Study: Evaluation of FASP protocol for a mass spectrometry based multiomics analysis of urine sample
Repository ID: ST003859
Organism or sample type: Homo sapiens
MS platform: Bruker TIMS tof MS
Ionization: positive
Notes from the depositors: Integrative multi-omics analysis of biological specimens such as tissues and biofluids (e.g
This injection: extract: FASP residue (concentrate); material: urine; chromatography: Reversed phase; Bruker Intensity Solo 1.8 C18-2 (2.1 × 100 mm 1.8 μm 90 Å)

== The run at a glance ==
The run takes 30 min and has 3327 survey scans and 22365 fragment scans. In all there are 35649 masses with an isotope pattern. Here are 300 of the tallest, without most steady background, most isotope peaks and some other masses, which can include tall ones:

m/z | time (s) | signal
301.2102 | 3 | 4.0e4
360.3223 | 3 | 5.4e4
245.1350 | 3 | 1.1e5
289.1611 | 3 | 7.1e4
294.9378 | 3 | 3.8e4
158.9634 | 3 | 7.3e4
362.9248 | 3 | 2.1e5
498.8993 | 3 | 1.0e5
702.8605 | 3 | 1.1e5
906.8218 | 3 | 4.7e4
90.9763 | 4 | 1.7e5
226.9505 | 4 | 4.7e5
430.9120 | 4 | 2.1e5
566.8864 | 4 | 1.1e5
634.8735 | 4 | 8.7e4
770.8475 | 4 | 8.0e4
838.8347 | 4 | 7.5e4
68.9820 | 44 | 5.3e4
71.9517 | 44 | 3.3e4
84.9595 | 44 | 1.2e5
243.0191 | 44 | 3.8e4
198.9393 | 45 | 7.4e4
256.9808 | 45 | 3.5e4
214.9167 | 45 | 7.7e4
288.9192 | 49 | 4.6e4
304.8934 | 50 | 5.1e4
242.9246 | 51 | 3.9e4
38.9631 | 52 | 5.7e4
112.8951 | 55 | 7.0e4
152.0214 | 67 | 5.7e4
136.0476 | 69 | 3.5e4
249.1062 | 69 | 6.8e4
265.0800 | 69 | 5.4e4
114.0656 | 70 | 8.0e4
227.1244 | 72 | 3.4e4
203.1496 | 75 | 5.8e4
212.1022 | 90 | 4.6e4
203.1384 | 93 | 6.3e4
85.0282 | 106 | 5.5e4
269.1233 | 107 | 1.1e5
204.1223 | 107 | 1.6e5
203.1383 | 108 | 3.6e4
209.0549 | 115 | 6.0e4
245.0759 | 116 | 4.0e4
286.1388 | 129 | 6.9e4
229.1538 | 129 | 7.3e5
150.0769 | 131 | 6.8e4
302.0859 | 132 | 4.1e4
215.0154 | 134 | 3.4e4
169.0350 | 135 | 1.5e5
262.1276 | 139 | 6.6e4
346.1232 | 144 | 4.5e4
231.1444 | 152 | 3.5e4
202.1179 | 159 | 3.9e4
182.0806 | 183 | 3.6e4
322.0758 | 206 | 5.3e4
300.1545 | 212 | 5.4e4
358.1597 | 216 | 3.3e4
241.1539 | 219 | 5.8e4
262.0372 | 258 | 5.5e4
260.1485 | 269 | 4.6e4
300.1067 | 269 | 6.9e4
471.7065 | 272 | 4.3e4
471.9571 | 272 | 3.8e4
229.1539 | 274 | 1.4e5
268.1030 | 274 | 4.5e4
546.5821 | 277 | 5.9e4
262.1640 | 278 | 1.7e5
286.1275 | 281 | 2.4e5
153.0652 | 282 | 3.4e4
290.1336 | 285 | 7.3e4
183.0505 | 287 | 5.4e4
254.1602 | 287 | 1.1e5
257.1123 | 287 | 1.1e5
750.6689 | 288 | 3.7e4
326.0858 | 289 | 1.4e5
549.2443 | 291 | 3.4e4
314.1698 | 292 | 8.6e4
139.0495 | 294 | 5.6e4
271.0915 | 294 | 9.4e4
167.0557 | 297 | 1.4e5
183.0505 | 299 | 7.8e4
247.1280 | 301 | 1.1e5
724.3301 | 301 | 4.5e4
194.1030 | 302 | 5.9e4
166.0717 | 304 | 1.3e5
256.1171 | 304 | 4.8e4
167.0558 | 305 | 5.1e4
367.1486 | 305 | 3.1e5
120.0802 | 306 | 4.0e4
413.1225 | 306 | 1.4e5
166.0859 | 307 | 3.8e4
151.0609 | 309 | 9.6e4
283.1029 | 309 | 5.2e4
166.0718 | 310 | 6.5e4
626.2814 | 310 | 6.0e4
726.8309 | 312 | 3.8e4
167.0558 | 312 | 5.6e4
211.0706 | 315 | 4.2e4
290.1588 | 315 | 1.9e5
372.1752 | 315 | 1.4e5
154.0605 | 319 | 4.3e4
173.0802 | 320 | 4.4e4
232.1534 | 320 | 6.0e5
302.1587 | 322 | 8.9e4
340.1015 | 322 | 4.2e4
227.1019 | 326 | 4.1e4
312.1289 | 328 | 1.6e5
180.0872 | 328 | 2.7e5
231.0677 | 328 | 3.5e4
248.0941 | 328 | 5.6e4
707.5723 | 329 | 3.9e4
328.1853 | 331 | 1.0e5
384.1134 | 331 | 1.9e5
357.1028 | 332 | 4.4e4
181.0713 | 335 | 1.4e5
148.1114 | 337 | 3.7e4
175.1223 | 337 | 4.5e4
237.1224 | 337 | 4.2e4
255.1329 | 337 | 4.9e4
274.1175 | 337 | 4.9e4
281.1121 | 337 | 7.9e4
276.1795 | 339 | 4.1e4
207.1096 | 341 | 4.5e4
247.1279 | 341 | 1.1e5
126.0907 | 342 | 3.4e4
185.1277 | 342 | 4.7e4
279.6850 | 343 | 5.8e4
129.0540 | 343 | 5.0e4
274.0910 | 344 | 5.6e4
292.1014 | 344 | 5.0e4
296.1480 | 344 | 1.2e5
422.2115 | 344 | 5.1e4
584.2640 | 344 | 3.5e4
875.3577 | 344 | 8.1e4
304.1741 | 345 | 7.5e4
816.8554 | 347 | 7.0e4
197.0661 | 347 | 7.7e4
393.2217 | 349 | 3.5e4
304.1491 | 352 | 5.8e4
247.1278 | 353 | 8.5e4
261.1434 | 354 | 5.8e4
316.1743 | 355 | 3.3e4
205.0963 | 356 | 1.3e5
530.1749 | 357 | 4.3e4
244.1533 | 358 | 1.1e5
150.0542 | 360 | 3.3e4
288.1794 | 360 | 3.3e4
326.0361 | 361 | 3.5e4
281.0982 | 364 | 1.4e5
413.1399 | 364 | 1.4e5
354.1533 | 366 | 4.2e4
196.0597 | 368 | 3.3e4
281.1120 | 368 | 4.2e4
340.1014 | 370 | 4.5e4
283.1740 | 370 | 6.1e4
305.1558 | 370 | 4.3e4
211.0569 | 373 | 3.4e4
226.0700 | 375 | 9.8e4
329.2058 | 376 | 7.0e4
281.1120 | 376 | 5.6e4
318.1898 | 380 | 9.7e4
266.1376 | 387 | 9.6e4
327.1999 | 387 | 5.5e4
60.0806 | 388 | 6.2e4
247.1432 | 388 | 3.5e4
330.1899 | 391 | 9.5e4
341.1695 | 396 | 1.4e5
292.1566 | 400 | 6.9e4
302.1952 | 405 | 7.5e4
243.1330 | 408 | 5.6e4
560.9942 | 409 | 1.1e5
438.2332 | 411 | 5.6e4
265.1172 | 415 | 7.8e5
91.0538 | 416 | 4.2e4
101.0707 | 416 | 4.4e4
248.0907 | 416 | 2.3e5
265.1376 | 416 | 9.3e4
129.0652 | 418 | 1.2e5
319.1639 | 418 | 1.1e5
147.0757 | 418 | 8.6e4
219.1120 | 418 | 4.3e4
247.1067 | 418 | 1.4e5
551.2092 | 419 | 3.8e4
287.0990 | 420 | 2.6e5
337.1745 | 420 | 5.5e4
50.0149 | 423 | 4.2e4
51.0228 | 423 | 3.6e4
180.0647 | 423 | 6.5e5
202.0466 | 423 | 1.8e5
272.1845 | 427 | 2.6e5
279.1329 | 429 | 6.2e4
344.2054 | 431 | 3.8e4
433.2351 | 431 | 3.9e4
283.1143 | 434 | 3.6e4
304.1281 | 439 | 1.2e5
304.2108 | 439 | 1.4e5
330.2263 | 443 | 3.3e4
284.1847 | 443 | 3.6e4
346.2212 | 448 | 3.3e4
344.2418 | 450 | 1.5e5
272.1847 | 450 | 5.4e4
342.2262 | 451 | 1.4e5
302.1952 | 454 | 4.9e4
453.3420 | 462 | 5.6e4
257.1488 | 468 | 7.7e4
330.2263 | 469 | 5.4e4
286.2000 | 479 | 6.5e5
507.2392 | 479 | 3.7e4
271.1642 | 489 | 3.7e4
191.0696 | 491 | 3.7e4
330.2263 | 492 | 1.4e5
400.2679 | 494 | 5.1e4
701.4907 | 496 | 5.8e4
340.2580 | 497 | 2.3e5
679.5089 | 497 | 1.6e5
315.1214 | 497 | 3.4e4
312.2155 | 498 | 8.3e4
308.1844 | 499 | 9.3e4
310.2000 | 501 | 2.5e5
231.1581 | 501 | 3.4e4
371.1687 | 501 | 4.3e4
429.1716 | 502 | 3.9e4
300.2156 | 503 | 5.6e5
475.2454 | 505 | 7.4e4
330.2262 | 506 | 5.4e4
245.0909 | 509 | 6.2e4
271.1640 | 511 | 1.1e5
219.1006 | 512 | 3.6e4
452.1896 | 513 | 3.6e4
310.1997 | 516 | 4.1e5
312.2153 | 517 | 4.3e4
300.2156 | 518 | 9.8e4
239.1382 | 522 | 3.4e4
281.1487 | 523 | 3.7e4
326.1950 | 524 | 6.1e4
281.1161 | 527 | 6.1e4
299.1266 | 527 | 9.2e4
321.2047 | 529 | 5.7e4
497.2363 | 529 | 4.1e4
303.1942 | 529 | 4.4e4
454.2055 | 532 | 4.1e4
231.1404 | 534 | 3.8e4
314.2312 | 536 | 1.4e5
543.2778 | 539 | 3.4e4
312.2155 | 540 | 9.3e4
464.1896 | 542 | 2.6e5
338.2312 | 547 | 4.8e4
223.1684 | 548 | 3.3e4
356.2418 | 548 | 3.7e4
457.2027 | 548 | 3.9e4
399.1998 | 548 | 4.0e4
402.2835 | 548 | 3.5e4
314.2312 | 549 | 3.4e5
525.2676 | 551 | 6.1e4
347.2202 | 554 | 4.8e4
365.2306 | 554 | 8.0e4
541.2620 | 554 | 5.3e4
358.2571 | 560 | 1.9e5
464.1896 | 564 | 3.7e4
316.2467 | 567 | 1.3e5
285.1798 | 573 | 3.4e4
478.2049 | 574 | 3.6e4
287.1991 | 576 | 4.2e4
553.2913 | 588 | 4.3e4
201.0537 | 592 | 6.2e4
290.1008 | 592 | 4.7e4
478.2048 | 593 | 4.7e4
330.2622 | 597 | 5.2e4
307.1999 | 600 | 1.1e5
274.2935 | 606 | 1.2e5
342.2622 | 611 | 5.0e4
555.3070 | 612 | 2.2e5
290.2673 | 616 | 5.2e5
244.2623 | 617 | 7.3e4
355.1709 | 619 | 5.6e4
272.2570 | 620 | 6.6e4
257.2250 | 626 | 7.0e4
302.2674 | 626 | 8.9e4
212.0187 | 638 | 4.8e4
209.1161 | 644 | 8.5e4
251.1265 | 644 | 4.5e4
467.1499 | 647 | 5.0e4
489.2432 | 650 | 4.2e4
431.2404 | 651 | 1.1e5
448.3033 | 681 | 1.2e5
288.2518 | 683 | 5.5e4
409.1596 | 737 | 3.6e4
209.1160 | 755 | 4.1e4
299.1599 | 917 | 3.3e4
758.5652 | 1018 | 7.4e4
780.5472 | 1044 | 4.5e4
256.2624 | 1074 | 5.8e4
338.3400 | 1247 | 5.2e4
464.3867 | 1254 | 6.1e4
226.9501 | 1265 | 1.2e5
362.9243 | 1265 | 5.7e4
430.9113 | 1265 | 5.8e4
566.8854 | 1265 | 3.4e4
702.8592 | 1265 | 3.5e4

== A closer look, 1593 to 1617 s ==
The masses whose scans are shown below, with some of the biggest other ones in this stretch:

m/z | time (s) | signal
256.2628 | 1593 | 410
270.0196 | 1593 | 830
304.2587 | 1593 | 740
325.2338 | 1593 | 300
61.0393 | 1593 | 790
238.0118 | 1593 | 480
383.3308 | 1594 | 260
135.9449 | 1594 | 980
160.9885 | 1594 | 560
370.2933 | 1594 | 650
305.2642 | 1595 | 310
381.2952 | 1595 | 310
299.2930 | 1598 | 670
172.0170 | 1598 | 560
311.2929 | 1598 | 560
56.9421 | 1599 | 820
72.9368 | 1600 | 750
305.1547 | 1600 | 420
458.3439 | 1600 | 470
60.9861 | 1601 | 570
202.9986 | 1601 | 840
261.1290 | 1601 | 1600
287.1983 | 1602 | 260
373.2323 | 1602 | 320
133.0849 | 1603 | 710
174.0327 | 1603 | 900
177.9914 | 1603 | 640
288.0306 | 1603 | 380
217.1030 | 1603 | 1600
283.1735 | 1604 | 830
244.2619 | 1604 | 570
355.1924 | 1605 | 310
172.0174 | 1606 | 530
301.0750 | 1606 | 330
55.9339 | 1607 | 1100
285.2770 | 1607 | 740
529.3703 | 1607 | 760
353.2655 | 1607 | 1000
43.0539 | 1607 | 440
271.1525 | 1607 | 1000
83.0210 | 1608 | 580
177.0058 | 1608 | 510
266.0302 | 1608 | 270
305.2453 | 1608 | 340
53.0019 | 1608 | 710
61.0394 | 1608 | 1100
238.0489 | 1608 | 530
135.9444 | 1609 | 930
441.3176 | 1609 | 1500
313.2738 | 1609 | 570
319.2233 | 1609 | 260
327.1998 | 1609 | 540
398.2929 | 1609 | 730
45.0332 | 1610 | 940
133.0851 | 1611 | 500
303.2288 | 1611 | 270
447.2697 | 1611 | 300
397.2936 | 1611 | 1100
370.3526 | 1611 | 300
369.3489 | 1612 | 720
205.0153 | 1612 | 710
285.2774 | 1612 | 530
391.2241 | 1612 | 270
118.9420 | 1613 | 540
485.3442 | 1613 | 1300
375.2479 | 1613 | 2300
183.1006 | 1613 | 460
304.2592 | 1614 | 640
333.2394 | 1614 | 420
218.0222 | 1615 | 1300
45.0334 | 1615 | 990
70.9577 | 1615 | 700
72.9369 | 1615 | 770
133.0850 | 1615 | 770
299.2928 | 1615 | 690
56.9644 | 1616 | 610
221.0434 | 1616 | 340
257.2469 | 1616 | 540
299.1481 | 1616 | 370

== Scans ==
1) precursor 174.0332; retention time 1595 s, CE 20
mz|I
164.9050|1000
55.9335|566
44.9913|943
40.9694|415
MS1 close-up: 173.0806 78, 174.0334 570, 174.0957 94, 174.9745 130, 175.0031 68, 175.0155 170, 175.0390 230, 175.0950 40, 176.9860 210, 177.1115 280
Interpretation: Likely inorganic or metal-containing ion. Confidence 0.65.

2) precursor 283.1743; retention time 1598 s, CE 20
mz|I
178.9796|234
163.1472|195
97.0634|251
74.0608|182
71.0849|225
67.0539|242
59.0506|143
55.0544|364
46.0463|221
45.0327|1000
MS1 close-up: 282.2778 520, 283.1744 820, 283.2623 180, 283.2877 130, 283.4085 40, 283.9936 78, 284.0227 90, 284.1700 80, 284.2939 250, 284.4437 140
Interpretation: Ion C12H27O7+, likely [M+H]+ of C12H26O7; structure open. A better scan would help confirm this. Confidence 0.79.
Fragment ions: 45.0327 C2H5O+ | 55.0544 C4H7+ | 67.0539 C5H7+ | 71.0849 C5H11+ | 97.0634 C6H9O+
Chance of each structure for C12H26O7 [M+H]+: Hexaethylene glycol, OCCOCCOCCOCCOCCOCCO (0.18) | OCCOCC(CCO)(COCCO)COCCO (0.08) | something else (0.74)

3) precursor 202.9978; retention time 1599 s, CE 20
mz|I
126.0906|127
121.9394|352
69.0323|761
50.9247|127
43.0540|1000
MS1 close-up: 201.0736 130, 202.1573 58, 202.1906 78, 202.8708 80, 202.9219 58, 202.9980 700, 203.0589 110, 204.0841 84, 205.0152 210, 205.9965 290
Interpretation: No annotation.

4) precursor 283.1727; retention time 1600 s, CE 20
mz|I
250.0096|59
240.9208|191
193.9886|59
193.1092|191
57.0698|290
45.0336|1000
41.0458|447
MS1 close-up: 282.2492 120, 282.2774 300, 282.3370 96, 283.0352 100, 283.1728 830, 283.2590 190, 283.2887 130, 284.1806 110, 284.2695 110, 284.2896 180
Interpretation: Tentatively 1-methylsulfonyl-4-nonylbenzene, CCCCCCCCCc1ccc(S(C)(=O)=O)cc1 (C16H26O2S, [M+H]+). A better scan would help confirm this. Confidence 0.64.
Fragment ions: 45.0336 C2H5O+ | 57.0698 C4H9+
Chance of each structure for C16H26O2S [M+H]+: 1-methylsulfonyl-4-nonylbenzene, CCCCCCCCCc1ccc(S(C)(=O)=O)cc1 (0.64) | something else (0.36)

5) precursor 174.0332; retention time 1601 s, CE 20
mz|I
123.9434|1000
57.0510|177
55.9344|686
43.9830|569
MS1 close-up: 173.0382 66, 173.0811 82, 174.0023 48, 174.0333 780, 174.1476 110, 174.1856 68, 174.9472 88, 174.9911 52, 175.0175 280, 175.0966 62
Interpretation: Likely inorganic or metal-containing ion. Confidence 0.65.

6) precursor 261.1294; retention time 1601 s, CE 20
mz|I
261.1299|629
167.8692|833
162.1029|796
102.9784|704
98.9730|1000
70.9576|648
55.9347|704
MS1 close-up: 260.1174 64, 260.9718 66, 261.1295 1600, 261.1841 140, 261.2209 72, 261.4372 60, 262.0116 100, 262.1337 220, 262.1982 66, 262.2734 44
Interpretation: Composition C10H22NaO6+; not identified further. This ion alone may not settle the call. Some main peaks are unassigned, so the spectrum may be mixed.

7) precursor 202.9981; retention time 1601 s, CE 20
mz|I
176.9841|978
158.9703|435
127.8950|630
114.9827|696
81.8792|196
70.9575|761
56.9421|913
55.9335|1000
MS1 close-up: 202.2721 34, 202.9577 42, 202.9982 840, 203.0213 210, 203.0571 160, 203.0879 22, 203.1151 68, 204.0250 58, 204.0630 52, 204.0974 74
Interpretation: Likely inorganic or metal-containing ion. Confidence 0.65.

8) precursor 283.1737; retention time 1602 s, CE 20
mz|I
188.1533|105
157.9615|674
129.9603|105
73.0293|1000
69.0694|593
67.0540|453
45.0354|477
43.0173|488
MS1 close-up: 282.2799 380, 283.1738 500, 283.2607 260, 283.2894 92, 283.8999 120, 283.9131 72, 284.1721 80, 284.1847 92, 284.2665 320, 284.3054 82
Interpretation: Composition C12H27O7+; not identified further. A better scan would help confirm this. The spectrum may be mixed.

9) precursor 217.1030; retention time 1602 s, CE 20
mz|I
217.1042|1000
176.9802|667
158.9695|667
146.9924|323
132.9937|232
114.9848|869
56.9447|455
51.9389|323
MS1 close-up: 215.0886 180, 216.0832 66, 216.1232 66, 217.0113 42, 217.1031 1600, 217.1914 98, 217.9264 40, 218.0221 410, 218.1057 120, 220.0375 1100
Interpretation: Likely inorganic or metal-containing ion. A better scan would help confirm this. Confidence 0.78.

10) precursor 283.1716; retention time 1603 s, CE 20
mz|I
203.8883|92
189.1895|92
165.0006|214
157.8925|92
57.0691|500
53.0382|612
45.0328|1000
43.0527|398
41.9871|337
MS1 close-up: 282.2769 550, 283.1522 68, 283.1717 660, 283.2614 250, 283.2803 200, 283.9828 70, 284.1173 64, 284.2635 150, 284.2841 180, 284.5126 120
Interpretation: Tentatively 1-methylsulfonyl-4-nonylbenzene, CCCCCCCCCc1ccc(S(C)(=O)=O)cc1 (C16H26O2S, [M+H]+). A better scan would help confirm this. Confidence 0.64.
Fragment ions: 45.0328 C2H5O+ | 53.0382 C4H5+ | 57.0691 C4H9+
Chance of each structure for C16H26O2S [M+H]+: 1-methylsulfonyl-4-nonylbenzene, CCCCCCCCCc1ccc(S(C)(=O)=O)cc1 (0.64) | something else (0.36)

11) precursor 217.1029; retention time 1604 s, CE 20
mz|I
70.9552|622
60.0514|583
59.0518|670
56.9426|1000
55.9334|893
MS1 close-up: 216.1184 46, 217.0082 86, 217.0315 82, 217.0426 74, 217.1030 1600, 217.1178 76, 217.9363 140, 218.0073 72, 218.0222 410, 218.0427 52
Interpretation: Likely inorganic or metal-containing ion. A better scan would help confirm this. Confidence 0.78.

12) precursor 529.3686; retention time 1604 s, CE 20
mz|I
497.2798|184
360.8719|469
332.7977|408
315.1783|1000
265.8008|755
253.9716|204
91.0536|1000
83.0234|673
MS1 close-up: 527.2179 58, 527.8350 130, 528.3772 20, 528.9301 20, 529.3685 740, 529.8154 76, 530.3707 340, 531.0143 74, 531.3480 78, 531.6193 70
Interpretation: Low-mass fragments fit 91.0536 C7H7+, 83.0234 C3H3N2O+.

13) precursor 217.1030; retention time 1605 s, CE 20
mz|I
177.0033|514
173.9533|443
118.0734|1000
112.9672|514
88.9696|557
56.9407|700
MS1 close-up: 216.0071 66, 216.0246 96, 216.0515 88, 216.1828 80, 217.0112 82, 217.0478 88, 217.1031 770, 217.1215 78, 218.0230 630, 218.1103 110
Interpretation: Likely inorganic or metal-containing ion. A better scan would help confirm this. Confidence 0.78.

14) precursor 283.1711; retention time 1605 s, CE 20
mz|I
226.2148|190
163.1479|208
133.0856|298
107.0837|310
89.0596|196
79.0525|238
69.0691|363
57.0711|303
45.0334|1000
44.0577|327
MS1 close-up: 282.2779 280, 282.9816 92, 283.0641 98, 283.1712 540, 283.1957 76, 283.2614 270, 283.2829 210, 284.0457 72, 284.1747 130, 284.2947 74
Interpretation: Tentatively 1-methylsulfonyl-4-nonylbenzene, CCCCCCCCCc1ccc(S(C)(=O)=O)cc1 (C16H26O2S, [M+H]+). A better scan would help confirm this. Confidence 0.64. The spectrum may be mixed.
Fragment ions: 45.0334 C2H5O+ | 69.0691 C5H9+ | 163.1479 C12H19+
Chance of each structure for C16H26O2S [M+H]+: 1-methylsulfonyl-4-nonylbenzene, CCCCCCCCCc1ccc(S(C)(=O)=O)cc1 (0.64) | something else (0.36)

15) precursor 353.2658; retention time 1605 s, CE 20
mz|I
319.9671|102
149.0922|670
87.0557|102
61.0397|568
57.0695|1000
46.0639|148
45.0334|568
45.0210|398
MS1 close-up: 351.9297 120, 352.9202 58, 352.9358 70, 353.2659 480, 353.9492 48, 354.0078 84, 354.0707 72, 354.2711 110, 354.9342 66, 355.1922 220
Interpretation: Low-mass fragments fit 57.0695 C4H9+, 45.0334 C2H5O+.

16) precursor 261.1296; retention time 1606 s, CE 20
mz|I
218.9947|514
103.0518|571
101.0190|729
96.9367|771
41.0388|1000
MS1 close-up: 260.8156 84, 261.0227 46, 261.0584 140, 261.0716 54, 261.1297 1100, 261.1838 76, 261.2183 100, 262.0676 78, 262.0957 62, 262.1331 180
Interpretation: Composition C10H22NaO6+; not identified further. This ion alone may not settle the call.

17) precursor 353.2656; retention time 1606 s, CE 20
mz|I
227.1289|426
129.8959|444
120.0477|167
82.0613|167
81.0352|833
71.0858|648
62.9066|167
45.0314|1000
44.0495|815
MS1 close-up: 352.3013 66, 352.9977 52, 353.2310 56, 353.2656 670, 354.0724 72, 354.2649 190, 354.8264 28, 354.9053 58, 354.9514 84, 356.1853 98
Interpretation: Low-mass fragments fit 71.0858 C5H11+, 44.0495 C2H6N+.

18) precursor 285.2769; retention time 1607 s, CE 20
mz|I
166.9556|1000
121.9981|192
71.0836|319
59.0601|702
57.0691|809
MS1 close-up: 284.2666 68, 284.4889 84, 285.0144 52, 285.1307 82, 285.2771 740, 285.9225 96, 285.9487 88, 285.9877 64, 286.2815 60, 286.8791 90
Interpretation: Best ion formula, uncertain: C18H37O2+. Some main peaks are unassigned, so the spectrum may be mixed.

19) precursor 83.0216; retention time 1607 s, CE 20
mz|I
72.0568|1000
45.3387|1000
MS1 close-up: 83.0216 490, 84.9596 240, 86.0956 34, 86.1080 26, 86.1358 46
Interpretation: Best ion formula, uncertain: CH4N2NaO+. This ion alone may not settle the call. Some main peaks are unassigned, so the spectrum may be mixed.

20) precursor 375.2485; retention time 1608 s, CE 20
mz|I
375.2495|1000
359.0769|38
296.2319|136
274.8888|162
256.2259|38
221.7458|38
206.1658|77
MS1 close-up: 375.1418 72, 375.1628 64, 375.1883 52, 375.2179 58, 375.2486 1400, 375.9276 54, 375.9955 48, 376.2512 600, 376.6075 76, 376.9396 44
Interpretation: Best ion formula, uncertain: C21H36NaO4+. This ion alone may not settle the call.

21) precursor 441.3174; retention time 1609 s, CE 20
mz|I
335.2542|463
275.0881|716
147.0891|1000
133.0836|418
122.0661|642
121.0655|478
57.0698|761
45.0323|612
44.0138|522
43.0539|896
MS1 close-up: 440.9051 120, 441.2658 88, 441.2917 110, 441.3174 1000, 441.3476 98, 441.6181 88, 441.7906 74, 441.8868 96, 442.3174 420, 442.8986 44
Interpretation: Low-mass fragments fit 57.0698 C4H9+, 43.0539 C3H7+.

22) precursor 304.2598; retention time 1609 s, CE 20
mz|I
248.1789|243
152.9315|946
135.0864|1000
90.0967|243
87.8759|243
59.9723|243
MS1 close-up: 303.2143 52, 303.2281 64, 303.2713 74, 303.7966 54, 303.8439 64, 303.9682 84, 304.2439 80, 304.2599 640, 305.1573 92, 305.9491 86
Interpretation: Best ion formula, uncertain: C18H35NNaO+. This ion alone may not settle the call. Some main peaks are unassigned, so the spectrum may be mixed.

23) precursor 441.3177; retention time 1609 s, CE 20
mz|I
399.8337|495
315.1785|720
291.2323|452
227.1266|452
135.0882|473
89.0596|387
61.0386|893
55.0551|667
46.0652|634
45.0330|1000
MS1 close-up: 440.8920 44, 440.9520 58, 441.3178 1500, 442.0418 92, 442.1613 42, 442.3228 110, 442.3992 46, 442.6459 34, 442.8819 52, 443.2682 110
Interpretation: Low-mass fragments fit 89.0596 C4H9O2+, 46.0652 C2H8N+, 45.0330 C2H5O+.

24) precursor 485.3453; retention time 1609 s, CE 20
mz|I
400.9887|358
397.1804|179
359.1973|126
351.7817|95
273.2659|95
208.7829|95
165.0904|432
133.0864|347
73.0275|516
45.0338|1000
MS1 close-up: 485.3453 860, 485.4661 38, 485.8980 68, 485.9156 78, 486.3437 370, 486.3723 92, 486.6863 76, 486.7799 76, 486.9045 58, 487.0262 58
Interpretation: Best ion formula, uncertain: C27H49O7+. Confidence 0.60.
Fragment ions: 45.0338 C2H5O+ | 73.0275 C3H5O2+ | 165.0904 C10H13O2+

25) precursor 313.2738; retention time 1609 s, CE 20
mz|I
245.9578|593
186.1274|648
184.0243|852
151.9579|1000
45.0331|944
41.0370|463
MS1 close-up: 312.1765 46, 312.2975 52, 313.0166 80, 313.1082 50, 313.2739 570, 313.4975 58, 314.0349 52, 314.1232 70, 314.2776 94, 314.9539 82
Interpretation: Best ion formula, uncertain: C19H37O3+. A better scan would help confirm this. Some main peaks are unassigned, so the spectrum may be mixed.

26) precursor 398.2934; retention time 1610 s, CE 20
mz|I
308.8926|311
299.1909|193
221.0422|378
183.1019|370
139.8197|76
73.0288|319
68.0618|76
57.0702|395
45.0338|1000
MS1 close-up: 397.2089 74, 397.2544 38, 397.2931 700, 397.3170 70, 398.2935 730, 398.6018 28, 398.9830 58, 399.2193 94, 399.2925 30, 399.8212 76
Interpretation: Low-mass fragments fit 57.0702 C4H9+, 45.0338 C2H5O+.

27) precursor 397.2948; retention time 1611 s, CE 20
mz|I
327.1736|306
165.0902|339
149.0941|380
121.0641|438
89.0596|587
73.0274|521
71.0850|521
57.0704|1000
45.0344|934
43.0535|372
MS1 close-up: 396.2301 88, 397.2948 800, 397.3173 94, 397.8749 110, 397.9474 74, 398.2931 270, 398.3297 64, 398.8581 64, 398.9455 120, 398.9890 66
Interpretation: Best ion formula, uncertain: C23H41O5+. A better scan would help confirm this. Confidence 0.78.
Fragment ions: 43.0535 C3H7+ | 57.0704 C4H9+ | 71.0850 C5H11+ | 73.0274 C3H5O2+ | 121.0641 C8H9O+ | 165.0902 C10H13O2+
Chance of each structure for C23H40O5 [M+H]+: nonoxynol 4, CCCCCCCCCc1ccc(OCCOCCOCCOCCO)cc1 (0.14) | CC(C)CCCCCCc1ccc(OCCOCCOCCOCCO)cc1 (0.11) | something else (0.75)

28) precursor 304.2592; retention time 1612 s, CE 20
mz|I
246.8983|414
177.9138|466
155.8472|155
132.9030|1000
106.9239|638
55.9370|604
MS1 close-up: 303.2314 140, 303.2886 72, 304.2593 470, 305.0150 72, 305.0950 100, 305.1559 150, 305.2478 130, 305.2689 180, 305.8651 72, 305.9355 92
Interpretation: Best ion formula, uncertain: C18H35NNaO+. This ion alone may not settle the call. Some main peaks are unassigned, so the spectrum may be mixed.

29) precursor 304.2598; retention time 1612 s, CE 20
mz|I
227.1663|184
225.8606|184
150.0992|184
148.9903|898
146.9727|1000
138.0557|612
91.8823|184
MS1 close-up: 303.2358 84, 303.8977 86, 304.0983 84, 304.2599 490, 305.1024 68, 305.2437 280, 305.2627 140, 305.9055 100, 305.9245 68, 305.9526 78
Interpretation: Best ion formula, uncertain: C18H35NNaO+. This ion alone may not settle the call. Some main peaks are unassigned, so the spectrum may be mixed.

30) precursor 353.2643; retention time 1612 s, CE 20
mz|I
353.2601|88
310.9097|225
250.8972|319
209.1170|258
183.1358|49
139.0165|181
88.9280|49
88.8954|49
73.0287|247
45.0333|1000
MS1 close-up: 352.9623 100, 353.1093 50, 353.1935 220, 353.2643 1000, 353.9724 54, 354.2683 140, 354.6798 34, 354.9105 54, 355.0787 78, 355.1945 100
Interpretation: Low-mass fragments fit 73.0287 C3H5O2+, 45.0333 C2H5O+.

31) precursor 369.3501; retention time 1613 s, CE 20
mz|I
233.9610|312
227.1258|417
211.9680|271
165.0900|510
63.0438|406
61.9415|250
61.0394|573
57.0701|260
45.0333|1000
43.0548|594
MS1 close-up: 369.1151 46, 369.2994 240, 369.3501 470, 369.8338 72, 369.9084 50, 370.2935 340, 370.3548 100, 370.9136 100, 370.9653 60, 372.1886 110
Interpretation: Low-mass fragments fit 63.0438 C2H7O2+, 57.0701 C4H9+, 45.0333 C2H5O+.

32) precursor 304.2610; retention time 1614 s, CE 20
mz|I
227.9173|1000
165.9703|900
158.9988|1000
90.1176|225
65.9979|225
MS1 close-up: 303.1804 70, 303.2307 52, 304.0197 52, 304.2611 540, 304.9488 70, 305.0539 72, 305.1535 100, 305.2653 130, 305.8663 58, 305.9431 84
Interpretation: Best ion formula, uncertain: C18H35NNaO+. This ion alone may not settle the call. Some main peaks are unassigned, so the spectrum may be mixed.

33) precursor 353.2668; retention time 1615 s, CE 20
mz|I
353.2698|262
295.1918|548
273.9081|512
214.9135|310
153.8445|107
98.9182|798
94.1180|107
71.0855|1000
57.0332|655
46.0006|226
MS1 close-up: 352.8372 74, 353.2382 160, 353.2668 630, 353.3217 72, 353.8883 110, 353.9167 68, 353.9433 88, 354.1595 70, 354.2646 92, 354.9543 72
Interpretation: Best ion formula, uncertain: C21H37O4+. This ion alone may not settle the call. The spectrum may be mixed.

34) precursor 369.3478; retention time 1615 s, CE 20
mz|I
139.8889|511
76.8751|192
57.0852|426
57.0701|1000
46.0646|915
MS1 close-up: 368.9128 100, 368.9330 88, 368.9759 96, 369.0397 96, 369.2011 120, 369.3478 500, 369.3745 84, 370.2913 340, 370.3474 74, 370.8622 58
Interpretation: Low-mass fragments fit 57.0701 C4H9+, 46.0646 C2H8N+. The spectrum may be mixed.

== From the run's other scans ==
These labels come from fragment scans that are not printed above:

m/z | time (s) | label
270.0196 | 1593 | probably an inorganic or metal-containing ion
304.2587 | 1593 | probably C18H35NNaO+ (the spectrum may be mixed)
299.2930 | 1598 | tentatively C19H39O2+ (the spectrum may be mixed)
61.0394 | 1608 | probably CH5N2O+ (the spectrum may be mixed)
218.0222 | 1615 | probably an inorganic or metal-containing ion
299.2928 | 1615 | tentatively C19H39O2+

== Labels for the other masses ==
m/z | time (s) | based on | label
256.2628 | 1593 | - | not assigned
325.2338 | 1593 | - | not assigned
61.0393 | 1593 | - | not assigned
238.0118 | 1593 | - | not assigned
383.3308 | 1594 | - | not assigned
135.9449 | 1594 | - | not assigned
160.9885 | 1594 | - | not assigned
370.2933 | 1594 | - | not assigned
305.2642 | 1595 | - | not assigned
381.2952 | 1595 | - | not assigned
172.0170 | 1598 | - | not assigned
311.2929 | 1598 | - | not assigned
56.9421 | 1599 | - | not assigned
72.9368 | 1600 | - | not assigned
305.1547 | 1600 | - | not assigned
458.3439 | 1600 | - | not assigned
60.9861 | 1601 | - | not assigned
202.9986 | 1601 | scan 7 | probably an inorganic or metal-containing ion
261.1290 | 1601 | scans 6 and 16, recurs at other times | probably C10H22NaO6+ (the spectrum may be mixed) (perhaps background, or a peak's tail)
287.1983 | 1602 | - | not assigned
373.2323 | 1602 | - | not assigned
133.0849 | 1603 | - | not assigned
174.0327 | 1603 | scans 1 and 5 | probably an inorganic or metal-containing ion
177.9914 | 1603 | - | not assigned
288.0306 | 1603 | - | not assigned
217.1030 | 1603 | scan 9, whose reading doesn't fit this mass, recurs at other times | not assigned (perhaps background, or a peak's tail)
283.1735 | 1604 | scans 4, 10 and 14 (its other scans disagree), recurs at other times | tentatively 1-methylsulfonyl-4-nonylbenzene, C16H26O2S [M+H]+ (perhaps background, or a peak's tail)
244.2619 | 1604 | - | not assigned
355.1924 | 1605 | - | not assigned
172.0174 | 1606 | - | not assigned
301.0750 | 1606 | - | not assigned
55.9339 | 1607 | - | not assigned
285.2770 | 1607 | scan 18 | tentatively C18H37O2+ (the spectrum may be mixed)
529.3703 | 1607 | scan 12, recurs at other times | not assigned (perhaps background, or a peak's tail)
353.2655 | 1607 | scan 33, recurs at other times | tentatively C21H37O4+ (the spectrum may be mixed) (perhaps background, or a peak's tail)
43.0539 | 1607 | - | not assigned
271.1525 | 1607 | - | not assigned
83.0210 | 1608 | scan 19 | tentatively CH4N2NaO+ (the spectrum may be mixed)
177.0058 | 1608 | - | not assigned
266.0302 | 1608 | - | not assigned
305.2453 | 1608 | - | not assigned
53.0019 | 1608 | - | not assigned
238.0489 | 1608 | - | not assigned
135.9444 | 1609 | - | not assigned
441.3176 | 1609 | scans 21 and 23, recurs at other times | not assigned (perhaps background, or a peak's tail)
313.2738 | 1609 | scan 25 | tentatively C19H37O3+ (the spectrum may be mixed)
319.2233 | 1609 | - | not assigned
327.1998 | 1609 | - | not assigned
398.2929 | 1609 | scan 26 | not assigned
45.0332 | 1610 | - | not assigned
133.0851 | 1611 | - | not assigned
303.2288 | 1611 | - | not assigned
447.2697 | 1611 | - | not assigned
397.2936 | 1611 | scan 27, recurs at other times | tentatively C23H41O5+ (perhaps background, or a peak's tail)
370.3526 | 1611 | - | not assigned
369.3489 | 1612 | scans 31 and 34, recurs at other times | not assigned (perhaps background, or a peak's tail)
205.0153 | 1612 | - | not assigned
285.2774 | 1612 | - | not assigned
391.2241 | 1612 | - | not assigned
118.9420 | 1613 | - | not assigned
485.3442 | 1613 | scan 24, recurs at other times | tentatively C27H49O7+ (perhaps background, or a peak's tail)
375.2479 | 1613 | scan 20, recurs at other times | tentatively C21H36NaO4+ (perhaps background, or a peak's tail)
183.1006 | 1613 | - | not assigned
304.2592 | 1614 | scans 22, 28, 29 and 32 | tentatively C18H35NNaO+ (the spectrum may be mixed)
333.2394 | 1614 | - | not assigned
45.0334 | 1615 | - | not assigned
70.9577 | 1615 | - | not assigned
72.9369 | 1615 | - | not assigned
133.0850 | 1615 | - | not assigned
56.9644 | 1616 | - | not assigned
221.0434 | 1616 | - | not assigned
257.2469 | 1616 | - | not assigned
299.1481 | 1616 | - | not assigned